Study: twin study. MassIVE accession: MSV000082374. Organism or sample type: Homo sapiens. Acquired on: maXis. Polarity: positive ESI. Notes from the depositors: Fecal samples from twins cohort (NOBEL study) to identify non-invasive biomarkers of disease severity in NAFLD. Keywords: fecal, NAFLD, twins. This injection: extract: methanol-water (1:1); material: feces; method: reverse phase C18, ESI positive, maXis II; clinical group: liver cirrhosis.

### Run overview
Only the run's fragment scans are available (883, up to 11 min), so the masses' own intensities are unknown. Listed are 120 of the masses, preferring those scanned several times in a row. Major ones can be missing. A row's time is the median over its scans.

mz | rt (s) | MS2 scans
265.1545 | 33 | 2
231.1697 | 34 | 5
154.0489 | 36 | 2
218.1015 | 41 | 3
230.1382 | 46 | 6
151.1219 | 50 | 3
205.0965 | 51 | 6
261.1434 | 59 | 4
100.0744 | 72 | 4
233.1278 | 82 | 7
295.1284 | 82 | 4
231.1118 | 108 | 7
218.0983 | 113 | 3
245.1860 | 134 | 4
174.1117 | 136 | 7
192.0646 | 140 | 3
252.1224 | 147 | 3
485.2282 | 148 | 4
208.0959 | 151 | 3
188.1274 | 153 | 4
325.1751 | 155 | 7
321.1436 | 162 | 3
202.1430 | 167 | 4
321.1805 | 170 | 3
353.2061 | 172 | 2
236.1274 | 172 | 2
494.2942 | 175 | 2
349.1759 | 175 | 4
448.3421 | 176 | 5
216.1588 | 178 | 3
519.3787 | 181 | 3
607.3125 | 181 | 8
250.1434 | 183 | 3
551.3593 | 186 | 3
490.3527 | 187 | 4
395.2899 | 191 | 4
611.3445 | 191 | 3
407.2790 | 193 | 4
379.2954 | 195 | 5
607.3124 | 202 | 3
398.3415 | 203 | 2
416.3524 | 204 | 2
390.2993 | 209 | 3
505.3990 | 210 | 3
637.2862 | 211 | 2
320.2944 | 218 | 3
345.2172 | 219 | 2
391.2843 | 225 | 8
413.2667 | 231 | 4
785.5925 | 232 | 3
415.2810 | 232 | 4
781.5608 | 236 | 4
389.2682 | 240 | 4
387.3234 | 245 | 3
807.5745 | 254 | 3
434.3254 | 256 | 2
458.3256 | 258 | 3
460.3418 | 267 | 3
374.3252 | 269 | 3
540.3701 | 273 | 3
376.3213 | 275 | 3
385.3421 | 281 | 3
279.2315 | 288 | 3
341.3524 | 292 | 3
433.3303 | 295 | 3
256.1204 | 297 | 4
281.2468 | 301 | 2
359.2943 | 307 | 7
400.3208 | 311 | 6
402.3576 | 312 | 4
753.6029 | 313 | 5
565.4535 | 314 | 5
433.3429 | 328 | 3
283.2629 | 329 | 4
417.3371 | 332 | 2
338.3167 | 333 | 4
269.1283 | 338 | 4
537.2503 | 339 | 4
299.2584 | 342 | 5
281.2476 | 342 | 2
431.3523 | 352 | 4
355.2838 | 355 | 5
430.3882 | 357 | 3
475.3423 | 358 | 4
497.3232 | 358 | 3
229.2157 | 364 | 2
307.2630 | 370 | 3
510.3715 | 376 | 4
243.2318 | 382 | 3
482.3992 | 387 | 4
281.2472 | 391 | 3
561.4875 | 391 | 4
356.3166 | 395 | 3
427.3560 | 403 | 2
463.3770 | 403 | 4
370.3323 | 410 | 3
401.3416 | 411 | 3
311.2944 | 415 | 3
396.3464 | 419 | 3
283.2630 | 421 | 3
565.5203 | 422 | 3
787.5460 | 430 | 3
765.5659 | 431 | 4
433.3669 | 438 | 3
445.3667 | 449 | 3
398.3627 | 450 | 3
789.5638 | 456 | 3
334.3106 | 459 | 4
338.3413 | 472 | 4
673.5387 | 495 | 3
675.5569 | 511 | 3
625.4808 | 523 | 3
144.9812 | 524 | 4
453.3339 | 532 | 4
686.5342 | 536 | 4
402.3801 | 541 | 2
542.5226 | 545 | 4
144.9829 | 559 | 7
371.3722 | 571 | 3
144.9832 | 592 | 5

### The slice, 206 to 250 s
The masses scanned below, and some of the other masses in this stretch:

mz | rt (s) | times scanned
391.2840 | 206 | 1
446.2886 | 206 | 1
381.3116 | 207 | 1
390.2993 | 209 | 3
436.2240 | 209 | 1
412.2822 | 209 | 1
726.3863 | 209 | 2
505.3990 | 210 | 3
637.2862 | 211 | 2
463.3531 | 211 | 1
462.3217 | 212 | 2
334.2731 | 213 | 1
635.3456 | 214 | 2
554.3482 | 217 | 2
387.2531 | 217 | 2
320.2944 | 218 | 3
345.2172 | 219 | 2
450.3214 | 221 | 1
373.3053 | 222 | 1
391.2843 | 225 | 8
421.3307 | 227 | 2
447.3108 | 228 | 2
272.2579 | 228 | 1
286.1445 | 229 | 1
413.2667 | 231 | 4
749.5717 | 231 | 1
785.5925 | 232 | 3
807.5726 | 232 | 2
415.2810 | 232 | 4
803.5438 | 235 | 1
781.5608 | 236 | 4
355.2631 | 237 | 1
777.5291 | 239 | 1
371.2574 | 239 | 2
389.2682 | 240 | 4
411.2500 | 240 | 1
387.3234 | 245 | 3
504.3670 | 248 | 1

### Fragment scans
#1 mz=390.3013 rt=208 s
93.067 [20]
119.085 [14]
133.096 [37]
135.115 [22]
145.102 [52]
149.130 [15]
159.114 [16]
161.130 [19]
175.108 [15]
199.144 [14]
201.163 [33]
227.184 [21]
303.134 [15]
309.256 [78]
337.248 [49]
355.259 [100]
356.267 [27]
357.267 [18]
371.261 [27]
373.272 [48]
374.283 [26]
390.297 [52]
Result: Ion formula C24H40NO3+; adduct and structure open. A better scan would help confirm this.

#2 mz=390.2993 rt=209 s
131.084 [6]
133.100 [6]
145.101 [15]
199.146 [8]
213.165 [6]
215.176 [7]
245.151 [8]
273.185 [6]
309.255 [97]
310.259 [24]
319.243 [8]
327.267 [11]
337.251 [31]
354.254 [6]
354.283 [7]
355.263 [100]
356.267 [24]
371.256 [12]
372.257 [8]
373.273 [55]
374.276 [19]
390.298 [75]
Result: Best ion formula, uncertain: C24H40NO3+. A better scan would help confirm this.

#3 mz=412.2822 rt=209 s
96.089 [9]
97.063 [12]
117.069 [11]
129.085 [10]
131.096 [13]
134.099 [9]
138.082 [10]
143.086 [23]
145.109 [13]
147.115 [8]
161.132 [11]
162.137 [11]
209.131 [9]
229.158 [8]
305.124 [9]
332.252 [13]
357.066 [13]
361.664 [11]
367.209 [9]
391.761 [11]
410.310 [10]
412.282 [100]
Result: Low-mass fragments fit 161.132 C12H17+, 117.069 C9H9+.

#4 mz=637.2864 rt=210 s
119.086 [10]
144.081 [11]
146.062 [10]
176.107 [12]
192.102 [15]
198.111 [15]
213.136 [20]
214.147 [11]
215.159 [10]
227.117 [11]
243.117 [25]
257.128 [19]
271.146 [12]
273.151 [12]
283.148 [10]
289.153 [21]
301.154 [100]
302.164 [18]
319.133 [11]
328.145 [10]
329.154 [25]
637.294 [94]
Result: No annotation.

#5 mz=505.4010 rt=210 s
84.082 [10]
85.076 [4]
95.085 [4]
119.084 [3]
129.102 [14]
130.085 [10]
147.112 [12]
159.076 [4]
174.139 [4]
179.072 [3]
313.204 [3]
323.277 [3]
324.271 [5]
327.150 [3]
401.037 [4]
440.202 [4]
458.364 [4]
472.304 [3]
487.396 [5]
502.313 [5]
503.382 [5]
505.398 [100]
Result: Ion formula C30H53N2O4+; adduct and structure open. A better scan would help confirm this.

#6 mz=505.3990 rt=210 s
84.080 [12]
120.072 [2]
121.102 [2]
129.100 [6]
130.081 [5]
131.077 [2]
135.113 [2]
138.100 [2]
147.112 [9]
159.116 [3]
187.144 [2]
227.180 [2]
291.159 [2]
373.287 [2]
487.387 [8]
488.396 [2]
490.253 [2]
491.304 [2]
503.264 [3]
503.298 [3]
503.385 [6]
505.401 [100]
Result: Ranked ion formulas (unconfirmed): C30H53N2O4+ 0.89. Top candidate: [M+H]+ of C30H52N2O4. Assuming C30H53N2O4+: assigned product ions: 487.387 C30H51N2O3+, 373.287 C28H37+, 187.144 C9H19N2O2+, 159.116 C12H15+, 147.112 C6H15N2O2+, 129.100 C6H13N2O+, 84.080 C5H10N+. Neutral losses: H2O to 487.387.

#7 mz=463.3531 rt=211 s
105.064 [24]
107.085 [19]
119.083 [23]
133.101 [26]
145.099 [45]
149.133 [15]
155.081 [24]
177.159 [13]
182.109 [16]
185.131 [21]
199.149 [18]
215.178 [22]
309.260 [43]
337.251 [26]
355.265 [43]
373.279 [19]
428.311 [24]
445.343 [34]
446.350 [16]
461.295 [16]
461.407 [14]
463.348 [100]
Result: Low-mass fragments fit 133.101 C10H13+, 107.085 C8H11+, 105.064 C3H9N2O2+.

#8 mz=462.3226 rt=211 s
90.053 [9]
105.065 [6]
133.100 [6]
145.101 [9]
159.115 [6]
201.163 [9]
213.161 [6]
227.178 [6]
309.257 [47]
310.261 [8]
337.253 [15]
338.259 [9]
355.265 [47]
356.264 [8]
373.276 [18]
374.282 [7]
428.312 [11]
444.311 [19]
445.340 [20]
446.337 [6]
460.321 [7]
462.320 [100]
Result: Ion formula C27H44NO5+; adduct and structure open. A better scan would help confirm this.

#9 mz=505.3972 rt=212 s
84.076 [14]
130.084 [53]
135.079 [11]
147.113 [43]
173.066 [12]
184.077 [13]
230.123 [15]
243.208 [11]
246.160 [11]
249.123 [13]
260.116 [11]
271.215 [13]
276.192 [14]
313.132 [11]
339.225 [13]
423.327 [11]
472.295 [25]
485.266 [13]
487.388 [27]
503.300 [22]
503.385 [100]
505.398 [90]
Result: Ion formula C30H53N2O4+; adduct and structure open. A better scan would help confirm this.

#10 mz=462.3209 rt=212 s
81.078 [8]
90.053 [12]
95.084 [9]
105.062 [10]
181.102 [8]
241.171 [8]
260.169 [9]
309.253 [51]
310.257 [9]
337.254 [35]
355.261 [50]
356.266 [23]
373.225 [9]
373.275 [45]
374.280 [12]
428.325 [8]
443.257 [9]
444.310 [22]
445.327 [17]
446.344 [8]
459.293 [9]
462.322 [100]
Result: Neutral losses: H2O to 444.310. Low-mass fragments fit 95.084 C7H11+.

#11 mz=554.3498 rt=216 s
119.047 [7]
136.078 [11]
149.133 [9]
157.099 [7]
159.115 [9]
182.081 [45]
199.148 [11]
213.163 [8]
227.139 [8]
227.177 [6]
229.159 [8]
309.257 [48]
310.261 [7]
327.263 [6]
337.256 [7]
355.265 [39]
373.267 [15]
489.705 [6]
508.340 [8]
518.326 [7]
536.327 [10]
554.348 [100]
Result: Best ion formula, uncertain: C30H52NO6S+.
Candidates for C30H51NO6S [M+H]+, with the chance of each:
- COC(=O)C(CCSC)NC(=O)CCC(C)C1CCC2C3C(O)CC4CC(O)CCC4(C)C3CC(O)C12C 0.08
- CC(CCC(=O)NC1CCCCC1S(=O)(=O)O)C1CCC2C3CCC4CC(O)CCC4(C)C3CC(O)C12C 0.03
- none of these 0.89
Peak assignments:
- 554.348 precursor
- 518.326 C30H48NO4S+ (loss of 2 H2O)
- 508.340 C29H50NO4S+ (loss of CH2O2)
- 355.265 C21H39O2S+
- 337.256 C17H37O6+
- 309.257 C23H33+
- 229.159 C13H25OS+
- 227.177 C17H23+
- 213.163 C16H21+
- 182.081 C9H12NO3+
- 159.115 C12H15+
- 136.078 C5H14NOS+

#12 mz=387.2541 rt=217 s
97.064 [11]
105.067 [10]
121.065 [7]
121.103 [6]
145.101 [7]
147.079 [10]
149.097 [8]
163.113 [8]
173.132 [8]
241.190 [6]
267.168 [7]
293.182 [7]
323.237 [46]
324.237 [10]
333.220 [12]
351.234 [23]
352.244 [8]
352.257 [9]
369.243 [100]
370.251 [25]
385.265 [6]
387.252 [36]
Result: Ion formula C24H35O4+; adduct and structure open. A better scan would help confirm this.

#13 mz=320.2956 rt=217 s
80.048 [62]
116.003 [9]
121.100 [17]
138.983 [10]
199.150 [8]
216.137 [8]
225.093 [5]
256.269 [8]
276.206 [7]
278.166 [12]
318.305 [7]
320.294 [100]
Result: Best ion formula, uncertain: C21H38NO+. A better scan would help confirm this.
Peak assignments:
- 320.294 precursor
- 121.100 C9H13+
- 80.048 C5H6N+

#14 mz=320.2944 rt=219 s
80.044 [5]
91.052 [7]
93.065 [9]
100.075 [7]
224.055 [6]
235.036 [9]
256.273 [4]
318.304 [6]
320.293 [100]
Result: Best ion formula, uncertain: C21H38NO+. A better scan would help confirm this.

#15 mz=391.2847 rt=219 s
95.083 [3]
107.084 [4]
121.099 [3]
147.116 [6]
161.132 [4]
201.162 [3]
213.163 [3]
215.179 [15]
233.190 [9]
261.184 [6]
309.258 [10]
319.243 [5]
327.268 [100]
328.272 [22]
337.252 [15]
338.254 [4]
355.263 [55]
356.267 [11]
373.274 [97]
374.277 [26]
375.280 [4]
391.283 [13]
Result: Ion formula C24H39O4+; adduct and structure open. A better scan would help confirm this.

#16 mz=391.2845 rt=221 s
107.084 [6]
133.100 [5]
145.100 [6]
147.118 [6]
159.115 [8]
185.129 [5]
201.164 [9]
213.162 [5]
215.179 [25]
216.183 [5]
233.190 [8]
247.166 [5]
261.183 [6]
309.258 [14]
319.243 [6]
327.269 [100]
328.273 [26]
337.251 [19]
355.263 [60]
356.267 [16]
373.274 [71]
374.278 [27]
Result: Ion formula C24H39O4+; adduct and structure open. A better scan would help confirm this.

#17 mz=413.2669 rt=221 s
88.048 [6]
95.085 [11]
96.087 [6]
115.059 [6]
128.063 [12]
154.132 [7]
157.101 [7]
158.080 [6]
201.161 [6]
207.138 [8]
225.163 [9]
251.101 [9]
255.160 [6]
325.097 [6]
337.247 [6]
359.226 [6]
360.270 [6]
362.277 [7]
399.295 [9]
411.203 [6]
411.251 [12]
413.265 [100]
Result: Best ion formula, uncertain: C24H38NaO4+. A better scan would help confirm this.

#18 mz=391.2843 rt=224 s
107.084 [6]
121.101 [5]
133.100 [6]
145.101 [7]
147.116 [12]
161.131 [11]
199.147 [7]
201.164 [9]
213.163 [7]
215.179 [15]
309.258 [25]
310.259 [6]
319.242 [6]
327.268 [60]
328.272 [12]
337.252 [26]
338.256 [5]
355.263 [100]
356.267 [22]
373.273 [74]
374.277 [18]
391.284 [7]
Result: Ion formula C24H39O4+; adduct and structure open. A better scan would help confirm this.

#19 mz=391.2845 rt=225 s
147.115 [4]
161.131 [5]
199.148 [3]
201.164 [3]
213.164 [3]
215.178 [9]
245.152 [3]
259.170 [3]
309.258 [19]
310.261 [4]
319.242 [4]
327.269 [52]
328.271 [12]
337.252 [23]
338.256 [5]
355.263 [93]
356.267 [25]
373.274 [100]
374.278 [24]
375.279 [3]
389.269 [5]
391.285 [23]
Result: Best ion formula, uncertain: C24H39O4+. A better scan would help confirm this.

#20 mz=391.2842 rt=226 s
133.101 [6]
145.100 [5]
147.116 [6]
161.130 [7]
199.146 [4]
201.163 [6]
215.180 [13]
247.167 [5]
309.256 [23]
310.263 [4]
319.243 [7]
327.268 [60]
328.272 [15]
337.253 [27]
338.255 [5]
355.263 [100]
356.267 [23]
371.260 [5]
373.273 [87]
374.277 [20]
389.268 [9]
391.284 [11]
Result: Ion formula C24H39O4+; adduct and structure open. A better scan would help confirm this.

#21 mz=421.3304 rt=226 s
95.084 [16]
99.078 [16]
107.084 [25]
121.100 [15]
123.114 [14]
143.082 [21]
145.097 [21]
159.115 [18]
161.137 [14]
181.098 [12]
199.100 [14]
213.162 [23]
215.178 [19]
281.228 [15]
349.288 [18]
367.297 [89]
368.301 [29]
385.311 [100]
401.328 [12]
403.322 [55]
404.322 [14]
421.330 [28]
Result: Ion formula C26H45O4+; adduct and structure open.

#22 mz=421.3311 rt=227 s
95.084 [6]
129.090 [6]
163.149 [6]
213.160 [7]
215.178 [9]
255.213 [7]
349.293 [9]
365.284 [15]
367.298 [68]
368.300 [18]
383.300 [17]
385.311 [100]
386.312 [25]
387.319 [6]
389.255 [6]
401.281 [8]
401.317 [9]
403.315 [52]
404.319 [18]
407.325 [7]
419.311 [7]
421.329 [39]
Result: Ion formula C26H45O4+; adduct and structure open.

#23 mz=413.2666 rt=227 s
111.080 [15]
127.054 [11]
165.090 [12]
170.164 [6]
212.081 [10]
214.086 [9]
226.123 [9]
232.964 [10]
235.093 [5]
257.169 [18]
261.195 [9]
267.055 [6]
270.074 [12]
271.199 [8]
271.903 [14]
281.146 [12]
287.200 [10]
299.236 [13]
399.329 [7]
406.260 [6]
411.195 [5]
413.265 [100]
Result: Best ion formula, uncertain: C24H38NaO4+. A better scan would help confirm this.

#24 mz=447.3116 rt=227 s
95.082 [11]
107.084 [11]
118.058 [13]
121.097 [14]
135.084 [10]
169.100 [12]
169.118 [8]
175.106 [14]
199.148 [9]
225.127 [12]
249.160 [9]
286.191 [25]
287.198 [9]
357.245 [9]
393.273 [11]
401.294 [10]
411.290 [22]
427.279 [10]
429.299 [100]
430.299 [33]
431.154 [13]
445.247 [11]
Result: Best ion formula, uncertain: C27H43O5+. A better scan would help confirm this.

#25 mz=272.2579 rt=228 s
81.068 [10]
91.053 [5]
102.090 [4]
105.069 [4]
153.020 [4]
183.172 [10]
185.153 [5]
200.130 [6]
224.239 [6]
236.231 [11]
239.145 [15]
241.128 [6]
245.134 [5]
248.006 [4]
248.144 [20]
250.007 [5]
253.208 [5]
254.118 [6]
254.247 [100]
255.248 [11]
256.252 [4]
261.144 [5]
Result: Ion formula C16H34NO2+; adduct and structure open.
Peak assignments:
- 254.247 C16H32NO+ (loss of H2O)
- 105.069 C8H9+
- 91.053 C7H7+

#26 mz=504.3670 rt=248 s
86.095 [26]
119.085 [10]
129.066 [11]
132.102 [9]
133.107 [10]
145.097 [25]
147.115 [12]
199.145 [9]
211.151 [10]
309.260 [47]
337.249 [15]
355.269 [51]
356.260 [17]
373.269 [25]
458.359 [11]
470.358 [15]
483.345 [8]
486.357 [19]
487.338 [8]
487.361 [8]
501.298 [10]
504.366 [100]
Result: Ion formula C30H50NO5+; adduct and structure open.

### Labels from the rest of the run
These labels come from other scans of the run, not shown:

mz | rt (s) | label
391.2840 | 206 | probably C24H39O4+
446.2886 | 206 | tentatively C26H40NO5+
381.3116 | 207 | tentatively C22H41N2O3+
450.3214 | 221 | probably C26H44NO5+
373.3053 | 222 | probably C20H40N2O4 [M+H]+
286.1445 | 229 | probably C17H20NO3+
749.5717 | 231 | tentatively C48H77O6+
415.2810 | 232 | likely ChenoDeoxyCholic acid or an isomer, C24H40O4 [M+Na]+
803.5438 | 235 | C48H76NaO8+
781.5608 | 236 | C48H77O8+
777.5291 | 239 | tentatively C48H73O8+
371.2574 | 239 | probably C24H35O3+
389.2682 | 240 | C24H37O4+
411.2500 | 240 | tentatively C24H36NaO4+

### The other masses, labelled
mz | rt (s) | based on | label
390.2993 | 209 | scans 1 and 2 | probably C24H40NO3+
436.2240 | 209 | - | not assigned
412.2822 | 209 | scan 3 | not assigned
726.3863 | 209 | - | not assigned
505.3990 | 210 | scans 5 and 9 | probably C30H53N2O4+
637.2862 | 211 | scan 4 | not assigned
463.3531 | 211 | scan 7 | not assigned
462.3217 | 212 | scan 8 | probably C27H44NO5+
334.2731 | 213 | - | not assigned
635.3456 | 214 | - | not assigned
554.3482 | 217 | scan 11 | tentatively C30H52NO6S+
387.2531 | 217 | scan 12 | probably C24H35O4+
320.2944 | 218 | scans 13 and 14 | tentatively C21H38NO+
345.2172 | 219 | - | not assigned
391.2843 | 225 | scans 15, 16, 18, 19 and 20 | probably C24H39O4+
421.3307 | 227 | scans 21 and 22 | probably C26H45O4+
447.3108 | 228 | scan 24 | tentatively C27H43O5+
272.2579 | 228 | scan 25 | C16H34NO2+
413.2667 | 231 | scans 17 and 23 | tentatively C24H38NaO4+
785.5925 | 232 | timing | probably [2M+H]+ of the molecule that gives 415.2810 (likely ChenoDeoxyCholic acid or an isomer)
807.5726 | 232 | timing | probably [2M+Na]+ of the molecule that gives 415.2810 (likely ChenoDeoxyCholic acid or an isomer)
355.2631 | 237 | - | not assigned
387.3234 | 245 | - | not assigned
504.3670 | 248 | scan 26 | probably C30H50NO5+

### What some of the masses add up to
- At 232 s, 3 masses probably come from one molecule, likely ChenoDeoxyCholic acid or an isomer (C24H40O4): 415.2810 [M+Na]+, 785.5925 [2M+H]+ and 807.5726 [2M+Na]+.